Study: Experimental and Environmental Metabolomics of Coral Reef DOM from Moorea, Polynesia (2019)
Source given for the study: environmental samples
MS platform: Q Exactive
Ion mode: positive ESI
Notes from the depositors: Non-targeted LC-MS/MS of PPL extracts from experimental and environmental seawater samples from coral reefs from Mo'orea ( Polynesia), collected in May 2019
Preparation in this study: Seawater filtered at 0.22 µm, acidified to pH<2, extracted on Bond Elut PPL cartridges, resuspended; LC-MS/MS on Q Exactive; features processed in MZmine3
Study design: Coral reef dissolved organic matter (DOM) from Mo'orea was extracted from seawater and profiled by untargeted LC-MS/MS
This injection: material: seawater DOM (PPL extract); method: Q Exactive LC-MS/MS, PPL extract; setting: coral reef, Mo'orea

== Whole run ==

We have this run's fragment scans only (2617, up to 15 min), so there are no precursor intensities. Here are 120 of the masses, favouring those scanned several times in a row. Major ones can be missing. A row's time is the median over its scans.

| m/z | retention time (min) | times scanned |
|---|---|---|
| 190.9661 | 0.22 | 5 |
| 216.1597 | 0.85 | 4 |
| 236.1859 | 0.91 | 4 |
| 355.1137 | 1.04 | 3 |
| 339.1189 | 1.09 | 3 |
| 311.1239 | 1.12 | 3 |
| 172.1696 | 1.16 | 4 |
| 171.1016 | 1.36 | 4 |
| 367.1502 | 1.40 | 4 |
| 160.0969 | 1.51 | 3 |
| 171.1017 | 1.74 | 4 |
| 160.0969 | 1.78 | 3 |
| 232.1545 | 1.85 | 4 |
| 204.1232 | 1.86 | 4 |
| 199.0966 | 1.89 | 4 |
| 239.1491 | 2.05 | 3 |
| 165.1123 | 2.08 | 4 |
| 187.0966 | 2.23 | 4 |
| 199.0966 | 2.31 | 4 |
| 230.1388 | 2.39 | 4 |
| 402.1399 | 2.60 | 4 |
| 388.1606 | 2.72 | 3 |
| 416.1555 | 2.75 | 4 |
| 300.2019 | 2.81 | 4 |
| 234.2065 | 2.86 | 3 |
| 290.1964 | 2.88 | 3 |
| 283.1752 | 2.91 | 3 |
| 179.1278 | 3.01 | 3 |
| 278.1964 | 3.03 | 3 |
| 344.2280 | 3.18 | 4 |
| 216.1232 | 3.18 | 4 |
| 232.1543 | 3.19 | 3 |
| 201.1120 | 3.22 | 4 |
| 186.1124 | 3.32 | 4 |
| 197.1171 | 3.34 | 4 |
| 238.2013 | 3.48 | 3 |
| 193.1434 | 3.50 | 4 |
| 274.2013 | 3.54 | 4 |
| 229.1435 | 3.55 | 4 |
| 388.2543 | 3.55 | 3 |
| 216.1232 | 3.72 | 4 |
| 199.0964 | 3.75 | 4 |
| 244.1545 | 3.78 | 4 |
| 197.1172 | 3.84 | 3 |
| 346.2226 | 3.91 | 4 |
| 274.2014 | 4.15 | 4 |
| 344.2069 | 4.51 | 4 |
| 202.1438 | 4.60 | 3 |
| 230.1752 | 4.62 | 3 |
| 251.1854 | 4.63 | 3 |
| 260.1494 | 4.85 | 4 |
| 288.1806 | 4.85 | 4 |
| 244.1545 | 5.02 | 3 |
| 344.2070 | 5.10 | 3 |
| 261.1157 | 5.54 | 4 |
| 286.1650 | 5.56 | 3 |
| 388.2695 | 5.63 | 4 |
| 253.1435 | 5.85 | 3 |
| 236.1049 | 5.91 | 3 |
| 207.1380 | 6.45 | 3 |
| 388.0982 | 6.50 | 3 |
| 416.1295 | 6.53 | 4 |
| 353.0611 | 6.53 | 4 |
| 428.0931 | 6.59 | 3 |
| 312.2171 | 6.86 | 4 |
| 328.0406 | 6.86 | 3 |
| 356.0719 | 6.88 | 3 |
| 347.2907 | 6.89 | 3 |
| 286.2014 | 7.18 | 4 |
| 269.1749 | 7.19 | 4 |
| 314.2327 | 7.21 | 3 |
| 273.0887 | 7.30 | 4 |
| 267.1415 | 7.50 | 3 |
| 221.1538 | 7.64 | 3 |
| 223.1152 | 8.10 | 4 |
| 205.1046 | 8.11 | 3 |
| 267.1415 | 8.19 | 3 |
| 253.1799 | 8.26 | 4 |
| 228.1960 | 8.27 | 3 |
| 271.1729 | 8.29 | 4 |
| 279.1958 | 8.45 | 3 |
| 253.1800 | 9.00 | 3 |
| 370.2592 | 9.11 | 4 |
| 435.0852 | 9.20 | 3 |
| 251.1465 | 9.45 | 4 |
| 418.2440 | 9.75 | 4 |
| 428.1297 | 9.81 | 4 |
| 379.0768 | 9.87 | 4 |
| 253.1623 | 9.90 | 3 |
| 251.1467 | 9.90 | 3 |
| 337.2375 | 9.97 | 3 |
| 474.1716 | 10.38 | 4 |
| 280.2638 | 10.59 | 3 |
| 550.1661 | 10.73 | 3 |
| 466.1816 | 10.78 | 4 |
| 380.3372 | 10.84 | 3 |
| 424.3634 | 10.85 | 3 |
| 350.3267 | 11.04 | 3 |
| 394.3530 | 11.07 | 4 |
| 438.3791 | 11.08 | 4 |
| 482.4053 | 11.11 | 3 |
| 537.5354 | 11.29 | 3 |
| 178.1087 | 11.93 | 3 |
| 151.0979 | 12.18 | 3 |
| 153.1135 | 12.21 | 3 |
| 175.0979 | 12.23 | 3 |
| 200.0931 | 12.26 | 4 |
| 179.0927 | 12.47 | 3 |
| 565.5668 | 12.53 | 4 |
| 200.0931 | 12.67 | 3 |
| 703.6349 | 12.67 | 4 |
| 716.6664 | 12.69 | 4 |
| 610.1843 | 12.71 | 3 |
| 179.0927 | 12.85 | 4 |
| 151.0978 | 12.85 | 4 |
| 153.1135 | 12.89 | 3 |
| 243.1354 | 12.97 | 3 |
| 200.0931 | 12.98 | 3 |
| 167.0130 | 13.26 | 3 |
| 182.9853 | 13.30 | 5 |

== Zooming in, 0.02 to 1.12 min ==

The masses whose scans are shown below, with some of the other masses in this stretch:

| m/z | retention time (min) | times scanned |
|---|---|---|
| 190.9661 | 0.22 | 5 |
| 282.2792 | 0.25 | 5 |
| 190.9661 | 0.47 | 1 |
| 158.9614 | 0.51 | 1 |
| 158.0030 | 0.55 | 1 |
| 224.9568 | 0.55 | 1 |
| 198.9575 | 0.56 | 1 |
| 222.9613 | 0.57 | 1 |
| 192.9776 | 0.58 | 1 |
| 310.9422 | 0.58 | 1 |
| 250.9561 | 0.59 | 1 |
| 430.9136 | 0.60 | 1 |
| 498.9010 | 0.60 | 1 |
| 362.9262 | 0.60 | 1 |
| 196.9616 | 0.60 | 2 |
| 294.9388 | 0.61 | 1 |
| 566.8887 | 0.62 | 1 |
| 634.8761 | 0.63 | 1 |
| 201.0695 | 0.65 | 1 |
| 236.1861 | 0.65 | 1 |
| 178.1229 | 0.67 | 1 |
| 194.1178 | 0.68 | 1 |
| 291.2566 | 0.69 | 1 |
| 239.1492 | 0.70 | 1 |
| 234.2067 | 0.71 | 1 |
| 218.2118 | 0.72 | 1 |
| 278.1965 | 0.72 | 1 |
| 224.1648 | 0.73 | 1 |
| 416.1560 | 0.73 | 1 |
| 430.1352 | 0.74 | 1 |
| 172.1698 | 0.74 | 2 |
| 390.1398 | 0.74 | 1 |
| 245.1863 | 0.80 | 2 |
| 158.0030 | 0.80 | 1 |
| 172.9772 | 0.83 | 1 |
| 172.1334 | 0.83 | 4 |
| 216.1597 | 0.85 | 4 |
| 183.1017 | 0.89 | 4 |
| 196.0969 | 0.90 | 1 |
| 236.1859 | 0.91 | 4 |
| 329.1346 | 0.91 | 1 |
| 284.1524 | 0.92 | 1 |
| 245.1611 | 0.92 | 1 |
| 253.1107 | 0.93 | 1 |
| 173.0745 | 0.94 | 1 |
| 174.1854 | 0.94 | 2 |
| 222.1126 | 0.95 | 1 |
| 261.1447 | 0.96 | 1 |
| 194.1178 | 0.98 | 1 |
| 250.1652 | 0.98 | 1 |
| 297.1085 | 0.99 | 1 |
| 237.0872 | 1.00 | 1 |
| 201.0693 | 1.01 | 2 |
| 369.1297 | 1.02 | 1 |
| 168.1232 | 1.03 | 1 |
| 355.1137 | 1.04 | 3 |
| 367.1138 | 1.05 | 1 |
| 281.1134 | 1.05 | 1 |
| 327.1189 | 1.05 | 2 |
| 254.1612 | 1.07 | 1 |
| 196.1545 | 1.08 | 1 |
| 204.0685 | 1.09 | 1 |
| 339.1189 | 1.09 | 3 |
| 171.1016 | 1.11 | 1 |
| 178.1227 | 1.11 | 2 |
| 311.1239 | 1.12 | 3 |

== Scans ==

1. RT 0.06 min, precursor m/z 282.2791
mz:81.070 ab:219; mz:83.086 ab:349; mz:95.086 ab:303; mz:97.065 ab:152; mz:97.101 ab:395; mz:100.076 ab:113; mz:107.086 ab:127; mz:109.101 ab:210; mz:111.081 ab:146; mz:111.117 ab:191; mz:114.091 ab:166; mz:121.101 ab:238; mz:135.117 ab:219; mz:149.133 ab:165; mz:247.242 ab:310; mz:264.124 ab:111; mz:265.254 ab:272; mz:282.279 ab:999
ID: Tentatively the lipid FA 18:1 amide (C18H35NO, [M+H]+).
Assigned peaks: 81.070: C6H9+; 83.086: C6H11+; 95.086: C7H11+; 97.065: C6H9O+; 97.101: C7H13+; 100.076: C5H10NO+; 107.086: C8H11+; 109.101: C8H13+; 111.081: C7H11O+; 111.117: C8H15+; 114.091: C6H12NO+; 135.117: C10H15+; 149.133: C11H17+; 247.242: C18H31+; 265.254: C18H33O+; 282.279: precursor

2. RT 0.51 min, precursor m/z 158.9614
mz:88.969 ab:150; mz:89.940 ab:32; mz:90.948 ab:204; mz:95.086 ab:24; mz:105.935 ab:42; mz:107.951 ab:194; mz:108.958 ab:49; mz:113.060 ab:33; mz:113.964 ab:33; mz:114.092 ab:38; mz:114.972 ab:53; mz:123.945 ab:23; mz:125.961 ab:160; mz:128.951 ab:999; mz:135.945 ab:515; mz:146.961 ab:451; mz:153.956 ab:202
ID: Reads as salt cluster ion.

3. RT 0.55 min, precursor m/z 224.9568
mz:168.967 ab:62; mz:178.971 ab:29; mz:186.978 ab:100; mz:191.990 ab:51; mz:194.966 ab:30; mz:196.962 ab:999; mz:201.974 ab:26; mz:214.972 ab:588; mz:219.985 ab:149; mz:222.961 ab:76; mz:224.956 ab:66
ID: Reads as inorganic or metal-containing ion.

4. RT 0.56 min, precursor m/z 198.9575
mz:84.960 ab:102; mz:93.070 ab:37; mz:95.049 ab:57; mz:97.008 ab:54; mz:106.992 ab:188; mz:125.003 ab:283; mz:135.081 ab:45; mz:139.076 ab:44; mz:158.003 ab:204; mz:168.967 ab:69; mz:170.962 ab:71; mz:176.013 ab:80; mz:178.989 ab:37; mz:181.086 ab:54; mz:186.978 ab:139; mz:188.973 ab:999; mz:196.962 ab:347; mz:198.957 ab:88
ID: Reads as inorganic or metal-containing ion. A better scan would help confirm this.

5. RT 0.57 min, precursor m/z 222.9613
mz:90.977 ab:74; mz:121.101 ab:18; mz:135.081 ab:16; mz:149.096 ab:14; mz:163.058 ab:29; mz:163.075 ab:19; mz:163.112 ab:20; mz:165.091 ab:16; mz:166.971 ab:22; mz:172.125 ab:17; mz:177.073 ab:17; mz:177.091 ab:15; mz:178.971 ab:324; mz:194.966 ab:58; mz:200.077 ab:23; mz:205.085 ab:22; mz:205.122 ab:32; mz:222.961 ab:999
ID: Reads as inorganic or metal-containing ion. A better scan would help confirm this.

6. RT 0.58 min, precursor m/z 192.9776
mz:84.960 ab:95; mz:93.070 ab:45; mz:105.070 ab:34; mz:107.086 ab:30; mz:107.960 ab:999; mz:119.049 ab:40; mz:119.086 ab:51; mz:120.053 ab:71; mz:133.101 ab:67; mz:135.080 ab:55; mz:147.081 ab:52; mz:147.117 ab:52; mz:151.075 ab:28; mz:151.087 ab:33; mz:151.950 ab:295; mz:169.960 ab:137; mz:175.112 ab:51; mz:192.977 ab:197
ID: Probably not a sample metabolite as such: calcium adduct ion, CaC3H4N3O3Na+. A better scan would help confirm this.

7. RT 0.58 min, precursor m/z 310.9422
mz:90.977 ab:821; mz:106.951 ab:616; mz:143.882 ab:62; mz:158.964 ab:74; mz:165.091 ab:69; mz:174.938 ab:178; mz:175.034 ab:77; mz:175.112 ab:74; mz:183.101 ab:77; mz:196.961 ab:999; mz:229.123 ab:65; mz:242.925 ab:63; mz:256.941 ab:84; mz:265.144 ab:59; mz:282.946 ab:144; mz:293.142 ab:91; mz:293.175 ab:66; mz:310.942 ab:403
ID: Reads as inorganic or metal-containing ion.

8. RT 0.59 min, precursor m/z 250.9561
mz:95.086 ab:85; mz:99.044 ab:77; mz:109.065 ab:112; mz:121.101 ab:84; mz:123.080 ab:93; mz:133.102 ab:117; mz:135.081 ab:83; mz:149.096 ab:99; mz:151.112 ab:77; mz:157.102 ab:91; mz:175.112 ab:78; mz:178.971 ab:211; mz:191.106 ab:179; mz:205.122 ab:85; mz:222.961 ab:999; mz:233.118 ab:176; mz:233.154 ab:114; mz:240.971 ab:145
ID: Reads as inorganic or metal-containing ion. A better scan would help confirm this.

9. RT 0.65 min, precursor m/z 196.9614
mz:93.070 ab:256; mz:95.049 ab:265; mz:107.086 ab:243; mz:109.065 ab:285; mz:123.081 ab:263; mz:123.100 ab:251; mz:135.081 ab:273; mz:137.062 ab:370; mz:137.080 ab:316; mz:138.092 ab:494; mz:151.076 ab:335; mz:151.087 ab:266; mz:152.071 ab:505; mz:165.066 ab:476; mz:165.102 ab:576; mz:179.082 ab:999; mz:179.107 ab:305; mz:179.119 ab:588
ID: Reads as inorganic or metal-containing ion. A better scan would help confirm this.

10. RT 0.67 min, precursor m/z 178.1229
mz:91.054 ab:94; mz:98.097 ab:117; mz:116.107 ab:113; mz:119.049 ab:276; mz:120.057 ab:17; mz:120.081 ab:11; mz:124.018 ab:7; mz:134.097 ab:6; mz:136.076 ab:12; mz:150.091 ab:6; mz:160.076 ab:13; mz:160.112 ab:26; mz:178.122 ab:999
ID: Ion formula C11H16NO+; adduct and structure open.
Assigned peaks: 91.054: C7H7+; 98.097: C6H12N+; 119.049: C8H7O+; 136.076: C8H10NO+; 160.112: C11H14N+; 178.122: precursor

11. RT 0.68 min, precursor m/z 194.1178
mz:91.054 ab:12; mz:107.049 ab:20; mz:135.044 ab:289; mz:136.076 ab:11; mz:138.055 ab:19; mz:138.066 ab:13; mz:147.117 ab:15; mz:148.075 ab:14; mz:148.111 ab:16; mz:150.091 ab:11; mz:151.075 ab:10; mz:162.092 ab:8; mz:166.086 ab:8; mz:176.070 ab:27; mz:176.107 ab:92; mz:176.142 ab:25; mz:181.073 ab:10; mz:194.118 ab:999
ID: Likely formula C11H15NO2 ([M+H]+, ion C11H16NO2+).
Candidates for C11H15NO2 [M+H]+, with the chance of each: 2-phenyl-2-(propylamino)acetic acid, CCCNC(C(=O)O)c1ccccc1: 0.13; 2-phenyl-2-(trimethylazaniumyl)acetate, C[N+](C)(C)C(C(=O)[O-])c1ccccc1: 0.07; none of these: 0.80
Assigned peaks: 91.054: C7H7+; 107.049: C7H7O+; 135.044: C8H7O2+; 138.055: C7H8NO2+; 148.075: C9H10NO+; 176.107: C11H14NO+; 194.118: precursor

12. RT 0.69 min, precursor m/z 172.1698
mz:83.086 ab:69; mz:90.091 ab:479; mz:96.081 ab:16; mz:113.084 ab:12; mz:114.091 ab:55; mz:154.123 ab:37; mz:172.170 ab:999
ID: Likely formula C10H21NO ([M+H]+, ion C10H22NO+).
Assigned peaks: 83.086: C6H11+; 90.091: C4H12NO+; 114.091: C6H12NO+; 172.170: precursor

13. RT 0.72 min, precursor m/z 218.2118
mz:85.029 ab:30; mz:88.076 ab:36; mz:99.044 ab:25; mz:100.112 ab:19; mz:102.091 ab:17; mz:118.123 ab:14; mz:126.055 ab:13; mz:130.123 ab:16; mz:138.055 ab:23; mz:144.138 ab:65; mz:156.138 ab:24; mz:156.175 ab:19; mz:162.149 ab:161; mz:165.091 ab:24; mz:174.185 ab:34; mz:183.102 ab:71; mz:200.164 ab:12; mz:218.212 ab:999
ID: Ion formula C12H28NO2+; adduct and structure open.
Assigned peaks: 88.076: C4H10NO+; 100.112: C6H14N+; 102.091: C5H12NO+; 118.123: C6H16NO+; 130.123: C7H16NO+; 144.138: C8H18NO+; 156.138: C9H18NO+; 156.175: C10H22N+; 162.149: C8H20NO2+; 174.185: C10H24NO+; 218.212: precursor

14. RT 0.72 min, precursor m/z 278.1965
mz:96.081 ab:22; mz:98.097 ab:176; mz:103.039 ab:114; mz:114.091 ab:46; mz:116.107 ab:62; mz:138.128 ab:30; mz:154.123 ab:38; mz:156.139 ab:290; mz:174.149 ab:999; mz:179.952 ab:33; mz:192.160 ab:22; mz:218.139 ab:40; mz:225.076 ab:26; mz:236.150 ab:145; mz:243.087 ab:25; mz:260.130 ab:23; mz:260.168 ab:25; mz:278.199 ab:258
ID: Ion formula C13H28NO5+; adduct and structure open. Likely class: Carboxylic acids and derivatives.
Assigned peaks: 98.097: C6H12N+; 103.039: C4H7O3+; 114.091: C6H12NO+; 116.107: C6H14NO+; 156.139: C9H18NO+; 174.149: C9H20NO2+; 218.139: C10H20NO4+; 236.150: C10H22NO5+; 278.199: precursor

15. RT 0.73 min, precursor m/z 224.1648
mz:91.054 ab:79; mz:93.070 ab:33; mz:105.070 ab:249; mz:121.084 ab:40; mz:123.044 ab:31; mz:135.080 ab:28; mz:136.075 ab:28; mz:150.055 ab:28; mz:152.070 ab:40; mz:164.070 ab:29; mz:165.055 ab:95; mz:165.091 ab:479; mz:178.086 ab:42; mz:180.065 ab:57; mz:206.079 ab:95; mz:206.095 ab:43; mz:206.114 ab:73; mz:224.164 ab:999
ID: Ion formula C13H22NO2+; adduct and structure open.
Assigned peaks: 91.054: C7H7+; 93.070: C7H9+; 105.070: C8H9+; 123.044: C7H7O2+; 135.080: C9H11O+; 136.075: C8H10NO+; 152.070: C8H10NO2+; 165.091: C10H13O2+; 224.164: precursor

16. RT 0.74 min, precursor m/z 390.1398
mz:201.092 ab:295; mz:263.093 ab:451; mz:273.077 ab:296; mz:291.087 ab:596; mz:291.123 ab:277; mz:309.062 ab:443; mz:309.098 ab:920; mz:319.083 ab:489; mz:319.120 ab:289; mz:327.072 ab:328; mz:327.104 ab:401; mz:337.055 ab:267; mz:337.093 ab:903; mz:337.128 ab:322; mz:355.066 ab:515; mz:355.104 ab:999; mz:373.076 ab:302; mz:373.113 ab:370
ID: Likely formula C16H20O10 ([M+NH4]+, ion C16H24NO10+).
Assigned peaks: 201.092: C13H13O2+; 273.077: C15H13O5+; 291.087: C15H15O6+; 309.062: C14H13O8+; 327.072: C14H15O9+; 337.093: C16H17O8+; 355.104: C16H19O9+; 373.113: C16H21O10+

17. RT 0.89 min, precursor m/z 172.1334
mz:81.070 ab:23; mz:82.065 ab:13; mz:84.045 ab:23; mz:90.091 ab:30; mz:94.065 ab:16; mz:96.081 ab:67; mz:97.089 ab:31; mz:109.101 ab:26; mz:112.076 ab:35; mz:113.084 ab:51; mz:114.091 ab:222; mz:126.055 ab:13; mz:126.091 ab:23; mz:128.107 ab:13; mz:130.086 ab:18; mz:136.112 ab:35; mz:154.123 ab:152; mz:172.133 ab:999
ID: Ion formula C9H18NO2+; adduct and structure open.
Assigned peaks: 81.070: C6H9+; 82.065: C5H8N+; 84.045: C4H6NO+; 90.091: C4H12NO+; 94.065: C6H8N+; 96.081: C6H10N+; 109.101: C8H13+; 112.076: C6H10NO+; 114.091: C6H12NO+; 126.091: C7H12NO+; 128.107: C7H14NO+; 130.086: C6H12NO2+; 136.112: C9H14N+; 154.123: C9H16NO+; 172.133: precursor

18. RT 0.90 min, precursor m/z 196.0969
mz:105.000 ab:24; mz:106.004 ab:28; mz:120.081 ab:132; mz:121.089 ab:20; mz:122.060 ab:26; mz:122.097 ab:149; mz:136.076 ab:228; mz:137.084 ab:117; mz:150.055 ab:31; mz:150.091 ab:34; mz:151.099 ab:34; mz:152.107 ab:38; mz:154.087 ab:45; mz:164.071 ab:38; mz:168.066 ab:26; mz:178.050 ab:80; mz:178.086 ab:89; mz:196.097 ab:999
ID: Ion formula C10H14NO3+; adduct and structure open.
Assigned peaks: 120.081: C8H10N+; 122.060: C7H8NO+; 122.097: C8H12N+; 136.076: C8H10NO+; 137.084: C8H11NO+•; 150.055: C8H8NO2+; 150.091: C9H12NO+; 151.099: C9H13NO+•; 152.107: C9H14NO+; 154.087: C8H12NO2+; 164.071: C9H10NO2+; 168.066: C8H10NO3+; 178.086: C10H12NO2+; 196.097: precursor

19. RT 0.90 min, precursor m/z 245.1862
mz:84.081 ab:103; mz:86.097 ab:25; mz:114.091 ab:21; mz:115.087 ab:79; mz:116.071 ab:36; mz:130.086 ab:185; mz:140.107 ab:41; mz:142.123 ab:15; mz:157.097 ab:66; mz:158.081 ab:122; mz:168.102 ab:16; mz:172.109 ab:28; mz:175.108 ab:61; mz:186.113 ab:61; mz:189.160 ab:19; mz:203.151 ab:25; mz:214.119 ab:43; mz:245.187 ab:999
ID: Tentative composition C12H25N2O3+. Likely class: Carboxylic acids and derivatives.
Assigned peaks: 84.081: C5H10N+; 86.097: C5H12N+; 114.091: C6H12NO+; 115.087: C5H11N2O+; 116.071: C5H10NO2+; 130.086: C6H12NO2+; 140.107: C8H14NO+; 142.123: C8H16NO+; 157.097: C7H13N2O2+; 158.081: C7H12NO3+; 168.102: C9H14NO2+; 175.108: C7H15N2O3+; 186.113: C9H16NO3+; 189.160: C9H21N2O2+; 245.187: precursor

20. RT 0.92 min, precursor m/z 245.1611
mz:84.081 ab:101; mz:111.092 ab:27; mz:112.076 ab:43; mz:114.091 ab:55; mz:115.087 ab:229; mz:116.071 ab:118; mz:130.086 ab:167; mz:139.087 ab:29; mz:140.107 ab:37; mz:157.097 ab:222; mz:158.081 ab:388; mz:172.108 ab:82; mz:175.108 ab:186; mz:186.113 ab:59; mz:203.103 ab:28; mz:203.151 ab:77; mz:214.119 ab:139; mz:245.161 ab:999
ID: Likely formula C10H20N4O3 ([M+H]+, ion C10H21N4O3+). Likely class: Carboxylic acids and derivatives.
Candidates for C10H20N4O3 [M+H]+, with the chance of each: CN=C(NC)NCCCC(NC(C)=O)C(=O)O (in silico): 0.23; none of these: 0.77
Assigned peaks: 84.081: C5H10N+; 111.092: C6H11N2+; 112.076: C6H10NO+; 114.091: C6H12NO+; 115.087: C5H11N2O+; 116.071: C5H10NO2+; 130.086: C6H12NO2+; 139.087: C7H11N2O+; 140.107: C8H14NO+; 157.097: C7H13N2O2+; 158.081: C7H12NO3+; 172.108: C7H14N3O2+; 175.108: C7H15N2O3+; 186.113: C9H16NO3+; 203.151: C8H19N4O2+; 214.119: C9H16N3O3+; 245.161: precursor

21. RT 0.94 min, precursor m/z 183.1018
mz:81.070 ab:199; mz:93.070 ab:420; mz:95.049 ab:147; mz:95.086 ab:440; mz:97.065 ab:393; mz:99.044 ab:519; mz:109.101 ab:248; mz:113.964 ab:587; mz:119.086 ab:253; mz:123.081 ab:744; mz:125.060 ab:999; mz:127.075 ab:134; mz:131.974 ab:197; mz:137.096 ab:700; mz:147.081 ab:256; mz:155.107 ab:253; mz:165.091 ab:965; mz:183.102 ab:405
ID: Ion formula C10H15O3+; adduct and structure open.
Assigned peaks: 81.070: C6H9+; 93.070: C7H9+; 95.049: C6H7O+; 95.086: C7H11+; 97.065: C6H9O+; 99.044: C5H7O2+; 109.101: C8H13+; 119.086: C9H11+; 125.060: C7H9O2+; 127.075: C7H11O2+; 137.096: C9H13O+; 147.081: C10H11O+; 155.107: C9H15O2+; 165.091: C10H13O2+; 183.102: precursor

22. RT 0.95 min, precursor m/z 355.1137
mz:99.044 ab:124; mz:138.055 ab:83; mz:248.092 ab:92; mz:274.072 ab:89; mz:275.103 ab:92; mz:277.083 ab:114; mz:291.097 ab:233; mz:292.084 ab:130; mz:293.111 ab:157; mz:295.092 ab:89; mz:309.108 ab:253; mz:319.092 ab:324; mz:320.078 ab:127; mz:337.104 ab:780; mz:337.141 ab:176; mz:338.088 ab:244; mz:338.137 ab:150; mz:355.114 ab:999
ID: Likely formula C15H18N2O8 ([M+H]+, ion C15H19N2O8+).
Assigned peaks: 99.044: C5H7O2+; 138.055: C7H8NO2+; 248.092: C13H14NO4+; 274.072: C14H12NO5+; 275.103: C14H15N2O4+; 291.097: C14H15N2O5+; 295.092: C13H15N2O6+; 309.108: C14H17N2O6+; 319.092: C15H15N2O6+; 320.078: C15H14NO7+; 337.104: C15H17N2O7+; 338.088: C15H16NO8+; 355.114: precursor

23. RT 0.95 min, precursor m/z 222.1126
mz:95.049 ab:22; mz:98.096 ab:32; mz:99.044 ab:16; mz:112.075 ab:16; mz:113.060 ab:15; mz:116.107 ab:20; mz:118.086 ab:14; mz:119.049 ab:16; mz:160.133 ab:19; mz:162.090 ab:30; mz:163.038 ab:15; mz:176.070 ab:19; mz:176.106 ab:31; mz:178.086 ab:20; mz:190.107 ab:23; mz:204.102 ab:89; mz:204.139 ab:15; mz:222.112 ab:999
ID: Ion formula C12H16NO3+; adduct and structure open.
Assigned peaks: 95.049: C6H7O+; 98.096: C6H12N+; 99.044: C5H7O2+; 112.075: C6H10NO+; 113.060: C6H9O2+; 118.086: C5H12NO2+; 119.049: C8H7O+; 176.070: C10H10NO2+; 178.086: C10H12NO2+; 204.102: C12H14NO2+; 222.112: precursor

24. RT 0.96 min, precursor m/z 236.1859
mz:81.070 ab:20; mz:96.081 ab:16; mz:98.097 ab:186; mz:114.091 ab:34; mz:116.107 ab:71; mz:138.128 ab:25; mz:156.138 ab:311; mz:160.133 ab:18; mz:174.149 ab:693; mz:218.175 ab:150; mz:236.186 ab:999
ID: Likely formula C11H25NO4 ([M+H]+, ion C11H26NO4+).
Candidates for C11H25NO4 [M+H]+, with the chance of each: CC(O)CN(CC(C)O)CC(C)OCCO: 0.38; none of these: 0.62
Assigned peaks: 98.097: C6H12N+; 114.091: C6H12NO+; 116.107: C6H14NO+; 156.138: C9H18NO+; 174.149: C9H20NO2+; 218.175: C11H24NO3+; 236.186: precursor

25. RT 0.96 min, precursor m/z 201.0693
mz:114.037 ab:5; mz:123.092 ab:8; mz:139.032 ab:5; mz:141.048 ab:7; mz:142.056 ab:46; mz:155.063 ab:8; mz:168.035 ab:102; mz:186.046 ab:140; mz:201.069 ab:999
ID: Likely formula C8H12N2O2S ([M+H]+, ion C8H13N2O2S+).
Assigned peaks: 141.048: C6H9N2S+; 155.063: C7H11N2S+; 168.035: C7H8N2OS+•; 186.046: C7H10N2O2S+•; 201.069: precursor

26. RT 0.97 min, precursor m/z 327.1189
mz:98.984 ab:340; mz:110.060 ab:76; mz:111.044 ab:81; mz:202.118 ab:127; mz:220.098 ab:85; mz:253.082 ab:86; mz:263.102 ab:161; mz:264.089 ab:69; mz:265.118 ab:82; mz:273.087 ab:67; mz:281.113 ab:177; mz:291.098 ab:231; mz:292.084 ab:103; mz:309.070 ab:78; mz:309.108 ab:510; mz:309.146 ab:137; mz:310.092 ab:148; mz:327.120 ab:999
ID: Ion formula C14H19N2O7+; adduct and structure open.
Assigned peaks: 110.060: C6H8NO+; 111.044: C6H7O2+; 220.098: C12H14NO3+; 253.082: C11H13N2O5+; 263.102: C13H15N2O4+; 265.118: C13H17N2O4+; 273.087: C14H13N2O4+; 281.113: C13H17N2O5+; 291.098: C14H15N2O5+; 309.108: C14H17N2O6+; 310.092: C14H16NO7+; 327.120: precursor

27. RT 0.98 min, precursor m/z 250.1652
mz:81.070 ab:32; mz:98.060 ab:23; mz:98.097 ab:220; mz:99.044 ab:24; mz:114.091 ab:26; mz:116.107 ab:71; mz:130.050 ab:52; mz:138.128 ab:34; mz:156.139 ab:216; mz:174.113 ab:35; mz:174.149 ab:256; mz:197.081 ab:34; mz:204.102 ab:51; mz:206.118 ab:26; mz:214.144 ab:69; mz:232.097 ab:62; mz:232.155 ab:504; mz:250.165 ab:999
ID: Likely formula C11H23NO5 ([M+H]+, ion C11H24NO5+).
Assigned peaks: 81.070: C6H9+; 98.060: C5H8NO+; 98.097: C6H12N+; 99.044: C5H7O2+; 114.091: C6H12NO+; 116.107: C6H14NO+; 130.050: C5H8NO3+; 138.128: C9H16N+; 156.139: C9H18NO+; 174.113: C8H16NO3+; 174.149: C9H20NO2+; 214.144: C11H20NO3+; 232.155: C11H22NO4+; 250.165: precursor

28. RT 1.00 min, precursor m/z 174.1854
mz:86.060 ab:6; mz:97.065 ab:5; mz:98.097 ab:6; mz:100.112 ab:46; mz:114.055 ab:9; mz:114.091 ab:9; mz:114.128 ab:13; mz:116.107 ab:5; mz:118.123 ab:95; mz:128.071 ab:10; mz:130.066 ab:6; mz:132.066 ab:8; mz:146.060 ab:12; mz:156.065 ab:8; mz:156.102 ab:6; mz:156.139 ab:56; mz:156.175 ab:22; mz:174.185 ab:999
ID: Likely formula C10H23NO ([M+H]+, ion C10H24NO+).
Candidates for C10H23NO [M+H]+, with the chance of each: 2-(dibutylamino)ethanol, CCCCN(CCO)CCCC: 0.12; none of these: 0.88
Assigned peaks: 100.112: C6H14N+; 114.128: C7H16N+; 116.107: C6H14NO+; 118.123: C6H16NO+; 156.175: C10H22N+; 174.185: precursor

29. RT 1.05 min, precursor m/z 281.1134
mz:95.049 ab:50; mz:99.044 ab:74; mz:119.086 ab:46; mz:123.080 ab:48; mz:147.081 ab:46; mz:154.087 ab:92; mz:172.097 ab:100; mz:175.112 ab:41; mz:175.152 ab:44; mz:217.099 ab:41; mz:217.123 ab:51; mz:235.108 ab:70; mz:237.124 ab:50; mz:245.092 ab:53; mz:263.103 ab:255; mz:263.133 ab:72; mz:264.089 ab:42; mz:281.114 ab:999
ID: Ion formula C13H17N2O5+; adduct and structure open.
Assigned peaks: 95.049: C6H7O+; 99.044: C5H7O2+; 119.086: C9H11+; 147.081: C10H11O+; 154.087: C8H12NO2+; 172.097: C8H14NO3+; 175.112: C12H15O+; 235.108: C12H15N2O3+; 237.124: C12H17N2O3+; 245.092: C13H13N2O3+; 263.103: C13H15N2O4+; 281.114: precursor

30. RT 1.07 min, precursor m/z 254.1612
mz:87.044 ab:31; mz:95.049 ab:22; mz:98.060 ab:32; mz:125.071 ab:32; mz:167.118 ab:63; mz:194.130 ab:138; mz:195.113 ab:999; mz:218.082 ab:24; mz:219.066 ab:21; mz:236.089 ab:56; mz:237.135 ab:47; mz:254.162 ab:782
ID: Ion formula C11H20N5O2+; adduct and structure open. Likely class: Carboxylic acids and derivatives.
Assigned peaks: 167.118: C9H15N2O+; 194.130: C10H16N3O+; 195.113: C10H15N2O2+; 237.135: C11H17N4O2+; 254.162: precursor

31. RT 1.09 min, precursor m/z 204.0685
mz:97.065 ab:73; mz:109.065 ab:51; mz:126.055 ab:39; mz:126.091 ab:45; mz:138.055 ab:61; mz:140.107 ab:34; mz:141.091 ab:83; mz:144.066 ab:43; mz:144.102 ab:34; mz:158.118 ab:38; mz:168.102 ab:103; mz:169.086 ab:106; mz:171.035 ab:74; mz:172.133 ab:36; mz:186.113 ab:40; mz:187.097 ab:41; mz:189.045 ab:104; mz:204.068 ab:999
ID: Small ions: 144.102 C7H14NO2+, 144.066 C6H10NO3+, 141.091 C8H13O2+, 140.107 C8H14NO+, 126.091 C7H12NO+, 126.055 C6H8NO2+, 109.065 C7H9O+, 97.065 C6H9O+.

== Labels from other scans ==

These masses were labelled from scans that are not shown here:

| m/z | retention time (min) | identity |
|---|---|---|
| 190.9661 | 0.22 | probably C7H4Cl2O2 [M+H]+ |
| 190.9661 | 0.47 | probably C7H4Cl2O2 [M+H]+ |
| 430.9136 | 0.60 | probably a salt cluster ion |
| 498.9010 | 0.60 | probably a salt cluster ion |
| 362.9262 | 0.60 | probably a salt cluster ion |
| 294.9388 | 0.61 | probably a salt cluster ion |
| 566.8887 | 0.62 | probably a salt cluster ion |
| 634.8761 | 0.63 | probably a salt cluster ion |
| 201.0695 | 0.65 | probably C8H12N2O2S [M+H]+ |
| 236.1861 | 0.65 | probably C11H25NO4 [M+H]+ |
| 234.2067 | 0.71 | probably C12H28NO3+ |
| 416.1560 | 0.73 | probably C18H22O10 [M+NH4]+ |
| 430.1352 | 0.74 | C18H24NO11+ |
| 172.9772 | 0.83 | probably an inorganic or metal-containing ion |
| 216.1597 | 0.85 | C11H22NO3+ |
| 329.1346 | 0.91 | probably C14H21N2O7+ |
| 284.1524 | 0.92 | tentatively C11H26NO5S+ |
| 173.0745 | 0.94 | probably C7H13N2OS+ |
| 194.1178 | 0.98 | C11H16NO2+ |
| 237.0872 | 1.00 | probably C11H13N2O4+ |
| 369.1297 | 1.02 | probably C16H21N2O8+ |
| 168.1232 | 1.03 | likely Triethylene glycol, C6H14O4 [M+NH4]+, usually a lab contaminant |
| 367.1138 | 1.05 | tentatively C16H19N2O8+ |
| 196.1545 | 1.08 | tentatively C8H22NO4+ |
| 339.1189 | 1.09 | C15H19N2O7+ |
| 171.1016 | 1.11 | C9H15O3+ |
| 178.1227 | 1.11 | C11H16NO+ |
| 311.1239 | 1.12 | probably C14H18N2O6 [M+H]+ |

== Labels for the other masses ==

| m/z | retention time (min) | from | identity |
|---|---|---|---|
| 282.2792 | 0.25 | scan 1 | tentatively FA 18:1 amide, C18H35NO [M+H]+, usually a lab contaminant |
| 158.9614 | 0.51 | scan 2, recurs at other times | probably a salt cluster ion (perhaps background, or a peak's tail) |
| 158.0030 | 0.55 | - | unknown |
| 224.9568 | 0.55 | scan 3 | probably an inorganic or metal-containing ion |
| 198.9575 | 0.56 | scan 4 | probably an inorganic or metal-containing ion |
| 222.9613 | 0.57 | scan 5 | probably an inorganic or metal-containing ion |
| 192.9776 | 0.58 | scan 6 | probably a calcium adduct ion |
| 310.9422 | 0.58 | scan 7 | probably an inorganic or metal-containing ion |
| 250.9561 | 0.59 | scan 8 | probably an inorganic or metal-containing ion |
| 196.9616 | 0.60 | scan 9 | probably an inorganic or metal-containing ion |
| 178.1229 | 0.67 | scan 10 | C11H16NO+ |
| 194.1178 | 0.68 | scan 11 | probably C11H15NO2 [M+H]+ |
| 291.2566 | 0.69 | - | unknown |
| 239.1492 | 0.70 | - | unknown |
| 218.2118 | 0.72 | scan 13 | C12H28NO2+ |
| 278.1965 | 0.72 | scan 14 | C13H28NO5+ |
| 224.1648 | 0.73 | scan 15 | C13H22NO2+ |
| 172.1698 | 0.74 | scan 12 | probably C10H21NO [M+H]+ |
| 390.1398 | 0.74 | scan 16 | probably C16H20O10 [M+NH4]+ |
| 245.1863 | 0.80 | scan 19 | tentatively C12H25N2O3+ |
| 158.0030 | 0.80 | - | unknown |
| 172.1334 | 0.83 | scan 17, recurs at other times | C9H18NO2+ (perhaps background, or a peak's tail) |
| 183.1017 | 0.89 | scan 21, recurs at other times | C10H15O3+ (perhaps background, or a peak's tail) |
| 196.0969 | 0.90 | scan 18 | C10H14NO3+ |
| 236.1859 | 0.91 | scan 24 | probably C11H25NO4 [M+H]+ |
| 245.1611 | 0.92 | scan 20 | probably C10H20N4O3 [M+H]+ |
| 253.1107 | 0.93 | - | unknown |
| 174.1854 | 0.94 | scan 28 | probably C10H23NO [M+H]+ |
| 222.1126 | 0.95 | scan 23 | C12H16NO3+ |
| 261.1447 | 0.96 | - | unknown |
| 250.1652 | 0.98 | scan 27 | probably C11H23NO5 [M+H]+ |
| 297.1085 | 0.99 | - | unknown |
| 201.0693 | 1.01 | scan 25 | probably C8H12N2O2S [M+H]+ |
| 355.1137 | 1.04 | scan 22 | probably C15H18N2O8 [M+H]+ |
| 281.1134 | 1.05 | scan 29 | C13H17N2O5+ |
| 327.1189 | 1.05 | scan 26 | C14H19N2O7+ |
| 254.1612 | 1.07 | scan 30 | C11H20N5O2+ |
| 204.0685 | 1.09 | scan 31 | unknown |